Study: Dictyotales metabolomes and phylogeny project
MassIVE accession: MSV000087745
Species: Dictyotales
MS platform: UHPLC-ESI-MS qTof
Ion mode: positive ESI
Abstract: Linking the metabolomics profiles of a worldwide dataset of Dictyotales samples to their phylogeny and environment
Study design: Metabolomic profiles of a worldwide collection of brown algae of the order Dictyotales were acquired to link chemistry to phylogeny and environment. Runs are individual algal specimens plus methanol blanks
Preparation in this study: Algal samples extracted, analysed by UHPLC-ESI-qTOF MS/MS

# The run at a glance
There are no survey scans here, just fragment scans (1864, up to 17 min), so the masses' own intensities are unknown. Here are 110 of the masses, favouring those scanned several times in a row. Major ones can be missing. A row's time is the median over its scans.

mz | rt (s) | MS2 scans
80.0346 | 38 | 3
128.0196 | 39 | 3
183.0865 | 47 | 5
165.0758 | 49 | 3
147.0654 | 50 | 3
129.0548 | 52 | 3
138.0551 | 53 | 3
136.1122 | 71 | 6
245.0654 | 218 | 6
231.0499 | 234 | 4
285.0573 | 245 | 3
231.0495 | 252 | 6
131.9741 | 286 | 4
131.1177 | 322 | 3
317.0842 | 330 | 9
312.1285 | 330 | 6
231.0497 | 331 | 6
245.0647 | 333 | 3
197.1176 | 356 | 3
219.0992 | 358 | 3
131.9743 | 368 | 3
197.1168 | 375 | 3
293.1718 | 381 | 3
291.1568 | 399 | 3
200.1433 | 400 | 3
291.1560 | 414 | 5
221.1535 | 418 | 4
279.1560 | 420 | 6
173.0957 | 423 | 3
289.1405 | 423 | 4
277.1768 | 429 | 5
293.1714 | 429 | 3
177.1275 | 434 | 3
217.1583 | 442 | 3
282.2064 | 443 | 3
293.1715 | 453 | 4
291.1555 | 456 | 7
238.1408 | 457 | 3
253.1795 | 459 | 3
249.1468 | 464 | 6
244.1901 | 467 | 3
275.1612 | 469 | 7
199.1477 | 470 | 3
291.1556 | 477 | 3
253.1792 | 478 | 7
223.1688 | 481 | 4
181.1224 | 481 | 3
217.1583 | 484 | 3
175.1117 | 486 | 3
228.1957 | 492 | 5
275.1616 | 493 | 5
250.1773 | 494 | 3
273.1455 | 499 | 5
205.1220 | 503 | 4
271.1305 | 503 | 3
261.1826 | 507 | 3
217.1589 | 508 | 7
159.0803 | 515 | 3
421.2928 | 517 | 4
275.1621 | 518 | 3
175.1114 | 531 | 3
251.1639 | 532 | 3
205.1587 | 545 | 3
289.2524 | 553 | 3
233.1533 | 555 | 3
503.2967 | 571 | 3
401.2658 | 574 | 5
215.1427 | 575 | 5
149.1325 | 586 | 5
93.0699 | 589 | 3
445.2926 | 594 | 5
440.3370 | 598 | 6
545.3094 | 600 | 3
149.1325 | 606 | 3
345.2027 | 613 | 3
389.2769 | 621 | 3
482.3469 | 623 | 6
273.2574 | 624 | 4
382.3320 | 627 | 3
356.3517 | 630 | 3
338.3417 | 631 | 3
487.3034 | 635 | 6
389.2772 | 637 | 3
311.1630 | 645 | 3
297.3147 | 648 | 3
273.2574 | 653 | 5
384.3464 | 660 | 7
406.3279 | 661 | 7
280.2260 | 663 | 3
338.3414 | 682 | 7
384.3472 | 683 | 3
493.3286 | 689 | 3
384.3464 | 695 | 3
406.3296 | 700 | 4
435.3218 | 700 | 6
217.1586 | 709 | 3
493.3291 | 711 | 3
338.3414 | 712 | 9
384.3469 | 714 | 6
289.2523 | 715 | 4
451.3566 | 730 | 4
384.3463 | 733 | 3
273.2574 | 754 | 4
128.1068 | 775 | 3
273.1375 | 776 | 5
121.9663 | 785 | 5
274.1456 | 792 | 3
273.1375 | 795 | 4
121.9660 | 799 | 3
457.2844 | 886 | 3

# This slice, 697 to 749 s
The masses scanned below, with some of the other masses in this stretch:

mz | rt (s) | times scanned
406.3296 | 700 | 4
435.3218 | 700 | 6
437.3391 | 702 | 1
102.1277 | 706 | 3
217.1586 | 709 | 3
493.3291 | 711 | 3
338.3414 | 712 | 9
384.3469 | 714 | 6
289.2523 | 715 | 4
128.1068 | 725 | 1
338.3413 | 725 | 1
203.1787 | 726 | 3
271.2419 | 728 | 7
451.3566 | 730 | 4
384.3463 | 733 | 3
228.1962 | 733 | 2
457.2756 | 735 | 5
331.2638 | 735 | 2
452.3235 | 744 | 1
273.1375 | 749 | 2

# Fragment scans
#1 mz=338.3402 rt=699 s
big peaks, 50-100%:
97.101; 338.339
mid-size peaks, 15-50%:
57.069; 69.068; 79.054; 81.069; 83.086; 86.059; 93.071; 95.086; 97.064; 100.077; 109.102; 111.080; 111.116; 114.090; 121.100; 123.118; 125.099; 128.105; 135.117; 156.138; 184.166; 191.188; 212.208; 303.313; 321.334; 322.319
Small ions: 135.117 C10H15+, 97.101 C7H13+, 97.064 C6H9O+, 95.086 C7H11+, 81.069 C6H9+. No formula scored well. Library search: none.

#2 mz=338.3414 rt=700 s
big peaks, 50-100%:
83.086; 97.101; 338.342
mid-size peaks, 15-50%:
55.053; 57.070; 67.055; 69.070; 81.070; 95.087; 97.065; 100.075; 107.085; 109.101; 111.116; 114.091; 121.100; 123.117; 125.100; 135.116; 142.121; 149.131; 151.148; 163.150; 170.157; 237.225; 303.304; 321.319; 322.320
Likely formula C22H43NO ([M+H]+, ion C22H44NO+). Class: Fatty Acyls.

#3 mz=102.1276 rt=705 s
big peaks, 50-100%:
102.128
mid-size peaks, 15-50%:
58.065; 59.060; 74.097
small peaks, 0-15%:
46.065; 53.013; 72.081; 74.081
Precursor loses C2H4 to 74.097, C4H8 to 46.065. Likely Triethylamine, CCN(CC)CC (C6H15N, [M+H]+). Class: Organonitrogen compounds.
Ranked candidates for C6H15N [M+H]+:
Triethylamine, CCN(CC)CC 82%
none of these 18%

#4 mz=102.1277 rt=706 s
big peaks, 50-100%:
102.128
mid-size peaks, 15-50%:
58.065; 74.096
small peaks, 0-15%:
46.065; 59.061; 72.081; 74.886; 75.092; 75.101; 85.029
Precursor loses C2H4 to 74.096, C4H8 to 46.065. Likely Triethylamine, CCN(CC)CC (C6H15N, [M+H]+). Class: Organonitrogen compounds.
Ranked candidates for C6H15N [M+H]+:
Triethylamine, CCN(CC)CC 82%
none of these 18%

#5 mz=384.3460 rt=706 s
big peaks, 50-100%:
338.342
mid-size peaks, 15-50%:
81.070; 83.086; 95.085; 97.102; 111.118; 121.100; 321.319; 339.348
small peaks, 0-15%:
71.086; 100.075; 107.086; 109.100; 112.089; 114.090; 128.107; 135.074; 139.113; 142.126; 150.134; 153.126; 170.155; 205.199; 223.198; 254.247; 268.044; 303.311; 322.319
Precursor loses CH2O2 to 338.342. Likely formula C23H45NO3 ([M+H]+, ion C23H46NO3+).

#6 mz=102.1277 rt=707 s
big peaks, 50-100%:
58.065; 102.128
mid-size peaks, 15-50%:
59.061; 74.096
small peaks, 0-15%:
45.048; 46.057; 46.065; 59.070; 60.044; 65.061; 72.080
Precursor loses C2H4 to 74.096. Tentative composition C6H16N+. The call may need more than this one scan.
Ranked candidates for C6H15N [M+H]+:
Triethylamine, CCN(CC)CC 37%
none of these 63%

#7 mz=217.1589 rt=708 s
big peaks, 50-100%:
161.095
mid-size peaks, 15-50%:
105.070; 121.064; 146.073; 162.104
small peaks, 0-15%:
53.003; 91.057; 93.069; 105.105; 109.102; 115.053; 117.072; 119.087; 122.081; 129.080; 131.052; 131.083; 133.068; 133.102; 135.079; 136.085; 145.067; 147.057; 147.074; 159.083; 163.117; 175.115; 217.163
Likely formula C15H22O2 ([M+H-H2O]+, ion C15H21O+). This scan alone may not settle the call.

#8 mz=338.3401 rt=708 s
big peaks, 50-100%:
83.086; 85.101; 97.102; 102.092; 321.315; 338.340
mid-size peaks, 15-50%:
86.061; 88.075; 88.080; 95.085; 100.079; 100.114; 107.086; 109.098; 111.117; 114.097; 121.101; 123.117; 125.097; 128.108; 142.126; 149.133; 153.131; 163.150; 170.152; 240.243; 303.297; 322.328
Precursor loses NH3 to 321.315. Assigned ions: 321.315 C22H41O+, 121.101 C9H13+, 97.102 C7H13+, 95.085 C7H11+, 85.101 C6H13+, 83.086 C6H11+. Likely the lipid FA 22:1 amide (C22H43NO, [M+H]+).

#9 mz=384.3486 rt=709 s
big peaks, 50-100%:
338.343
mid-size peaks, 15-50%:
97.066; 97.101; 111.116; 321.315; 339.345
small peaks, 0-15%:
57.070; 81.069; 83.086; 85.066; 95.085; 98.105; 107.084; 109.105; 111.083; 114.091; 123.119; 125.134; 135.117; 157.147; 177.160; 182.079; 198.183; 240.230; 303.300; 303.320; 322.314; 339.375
Precursor loses CH2O2 to 338.343. Small ions: 135.117 C10H15+, 114.091 C6H12NO+, 97.101 C7H13+, 81.069 C6H9+, 57.070 C4H9+. No formula scored well. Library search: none.

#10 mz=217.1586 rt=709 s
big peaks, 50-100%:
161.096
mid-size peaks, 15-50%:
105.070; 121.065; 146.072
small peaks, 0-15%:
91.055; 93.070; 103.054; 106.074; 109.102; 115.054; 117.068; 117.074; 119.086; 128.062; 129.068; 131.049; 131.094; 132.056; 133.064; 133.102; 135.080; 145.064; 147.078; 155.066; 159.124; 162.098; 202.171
Fragments: 161.096 C11H13O+, 121.065 C8H9O+. The ion is C15H21O+.

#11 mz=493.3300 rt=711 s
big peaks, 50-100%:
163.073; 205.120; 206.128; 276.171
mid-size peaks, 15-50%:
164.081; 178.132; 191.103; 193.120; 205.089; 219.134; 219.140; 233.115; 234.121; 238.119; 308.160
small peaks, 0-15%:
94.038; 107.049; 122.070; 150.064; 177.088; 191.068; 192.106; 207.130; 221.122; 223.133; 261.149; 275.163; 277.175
Small ions: 107.049 C7H7O+. No formula scored well. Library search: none.

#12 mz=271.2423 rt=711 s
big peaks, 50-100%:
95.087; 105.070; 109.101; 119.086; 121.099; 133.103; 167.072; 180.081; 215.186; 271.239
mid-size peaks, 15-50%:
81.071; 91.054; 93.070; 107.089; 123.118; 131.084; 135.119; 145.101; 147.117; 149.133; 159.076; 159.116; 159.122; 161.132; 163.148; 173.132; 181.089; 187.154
Small ions: 147.117 C11H15+, 145.101 C11H13+, 119.086 C9H11+, 109.101 C8H13+, 105.070 C8H9+. No formula scored well. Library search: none.

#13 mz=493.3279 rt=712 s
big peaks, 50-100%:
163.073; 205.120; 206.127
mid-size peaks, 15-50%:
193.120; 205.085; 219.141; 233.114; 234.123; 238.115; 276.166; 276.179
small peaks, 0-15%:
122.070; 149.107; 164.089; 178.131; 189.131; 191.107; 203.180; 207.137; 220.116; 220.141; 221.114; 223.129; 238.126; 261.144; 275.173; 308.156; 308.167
No formula scored well. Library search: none.

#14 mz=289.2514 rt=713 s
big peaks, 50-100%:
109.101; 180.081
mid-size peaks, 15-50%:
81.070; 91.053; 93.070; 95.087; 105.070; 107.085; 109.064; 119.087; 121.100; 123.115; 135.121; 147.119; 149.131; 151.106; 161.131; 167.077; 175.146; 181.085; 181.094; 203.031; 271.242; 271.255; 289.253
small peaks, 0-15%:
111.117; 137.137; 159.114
Precursor loses H2O to 271.242. Assigned ions: 109.101 C8H13+, 107.085 C8H11+, 105.070 C8H9+, 81.070 C6H9+. The ion is C20H33O+.

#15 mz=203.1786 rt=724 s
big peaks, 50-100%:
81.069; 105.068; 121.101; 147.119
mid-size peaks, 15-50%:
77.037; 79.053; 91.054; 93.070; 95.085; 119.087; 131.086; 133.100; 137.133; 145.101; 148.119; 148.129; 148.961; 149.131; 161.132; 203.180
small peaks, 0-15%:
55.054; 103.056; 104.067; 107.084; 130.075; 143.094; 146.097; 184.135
The ion is C15H23+.

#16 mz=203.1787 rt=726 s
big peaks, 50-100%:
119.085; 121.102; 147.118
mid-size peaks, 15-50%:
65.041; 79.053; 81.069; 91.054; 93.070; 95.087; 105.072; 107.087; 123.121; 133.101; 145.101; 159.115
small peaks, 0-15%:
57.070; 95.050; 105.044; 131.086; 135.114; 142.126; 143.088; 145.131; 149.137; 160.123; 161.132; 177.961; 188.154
The ion is C15H23+.

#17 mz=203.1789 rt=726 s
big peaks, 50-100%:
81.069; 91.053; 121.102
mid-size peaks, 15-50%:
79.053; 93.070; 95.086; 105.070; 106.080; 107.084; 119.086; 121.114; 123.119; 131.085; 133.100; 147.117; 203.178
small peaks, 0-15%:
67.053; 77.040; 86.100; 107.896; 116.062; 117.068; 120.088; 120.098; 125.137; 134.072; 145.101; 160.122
Fragment formulas: 121.102 C9H13+, 95.086 C7H11+, 91.053 C7H7+, 81.069 C6H9+. The ion is C15H23+.
Ranked candidates for C15H24O [M+H-H2O]+:
b-Caryophyllene oxide, C=C1CCC2OC2(C)CCC2C1CC2(C)C 21%
none of these 79%

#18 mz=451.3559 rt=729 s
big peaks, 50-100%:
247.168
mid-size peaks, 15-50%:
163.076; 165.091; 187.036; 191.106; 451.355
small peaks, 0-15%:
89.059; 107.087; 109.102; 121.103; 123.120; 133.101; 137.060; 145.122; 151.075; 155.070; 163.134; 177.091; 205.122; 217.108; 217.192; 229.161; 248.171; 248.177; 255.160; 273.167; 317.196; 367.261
Small ions: 145.122 C8H17O2+, 133.101 C10H13+, 89.059 C4H9O2+. Candidate ion formulas, none certain: C31H47O2+, score 0.73. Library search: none.

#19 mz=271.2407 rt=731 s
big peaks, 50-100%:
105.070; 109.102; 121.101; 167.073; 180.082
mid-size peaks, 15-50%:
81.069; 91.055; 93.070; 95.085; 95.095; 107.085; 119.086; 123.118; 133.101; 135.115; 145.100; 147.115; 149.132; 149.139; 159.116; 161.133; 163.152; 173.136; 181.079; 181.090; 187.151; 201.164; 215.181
Small ions: 133.101 C10H13+, 121.101 C9H13+, 119.086 C9H11+, 105.070 C8H9+, 95.085 C7H11+. No formula scored well. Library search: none.

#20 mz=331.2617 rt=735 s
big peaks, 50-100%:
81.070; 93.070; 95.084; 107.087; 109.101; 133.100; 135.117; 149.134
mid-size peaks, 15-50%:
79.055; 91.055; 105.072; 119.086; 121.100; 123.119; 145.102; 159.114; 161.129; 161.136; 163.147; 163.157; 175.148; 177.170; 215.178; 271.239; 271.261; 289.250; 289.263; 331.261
The ion is C22H35O2+. This scan alone may not settle the call.

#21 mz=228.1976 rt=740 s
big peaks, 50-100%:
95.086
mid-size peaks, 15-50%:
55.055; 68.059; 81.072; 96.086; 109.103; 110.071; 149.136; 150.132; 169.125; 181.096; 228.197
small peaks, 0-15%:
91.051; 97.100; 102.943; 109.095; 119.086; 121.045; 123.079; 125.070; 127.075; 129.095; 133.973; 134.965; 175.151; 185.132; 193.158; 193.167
Precursor loses C3H9N to 169.125. Small ions: 55.055 C4H7+. No formula scored well. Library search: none.

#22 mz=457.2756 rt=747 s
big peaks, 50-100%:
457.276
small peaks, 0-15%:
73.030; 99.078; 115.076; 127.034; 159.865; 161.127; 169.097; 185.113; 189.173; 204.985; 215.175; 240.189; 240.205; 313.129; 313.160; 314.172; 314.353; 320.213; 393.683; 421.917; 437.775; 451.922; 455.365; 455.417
Tentative composition C22H42NaO8+. This scan alone may not settle the call.

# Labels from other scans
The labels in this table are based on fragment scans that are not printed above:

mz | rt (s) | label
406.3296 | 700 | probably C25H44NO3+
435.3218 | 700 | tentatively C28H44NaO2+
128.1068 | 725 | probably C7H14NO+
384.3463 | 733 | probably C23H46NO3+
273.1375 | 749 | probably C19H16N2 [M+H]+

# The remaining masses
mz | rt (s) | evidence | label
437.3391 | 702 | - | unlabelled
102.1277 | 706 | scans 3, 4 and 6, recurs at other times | likely Triethylamine, C6H15N [M+H]+, usually a lab contaminant (perhaps background, or a peak's tail)
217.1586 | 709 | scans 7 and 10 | probably C15H22O2 [M+H-H2O]+
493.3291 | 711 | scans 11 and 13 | unlabelled
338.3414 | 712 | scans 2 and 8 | likely FA 22:1 amide, C22H43NO [M+H]+, usually a lab contaminant
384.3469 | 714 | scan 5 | probably C23H45NO3 [M+H]+
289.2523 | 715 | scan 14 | probably C20H33O+
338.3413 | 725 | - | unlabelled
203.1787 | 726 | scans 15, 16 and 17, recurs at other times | C15H23+ (perhaps background, or a peak's tail)
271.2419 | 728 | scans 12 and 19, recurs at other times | unlabelled (perhaps background, or a peak's tail)
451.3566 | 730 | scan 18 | unlabelled
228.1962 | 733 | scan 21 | unlabelled
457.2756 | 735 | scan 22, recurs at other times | tentatively C22H42NaO8+ (perhaps background, or a peak's tail)
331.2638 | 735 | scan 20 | probably C22H35O2+
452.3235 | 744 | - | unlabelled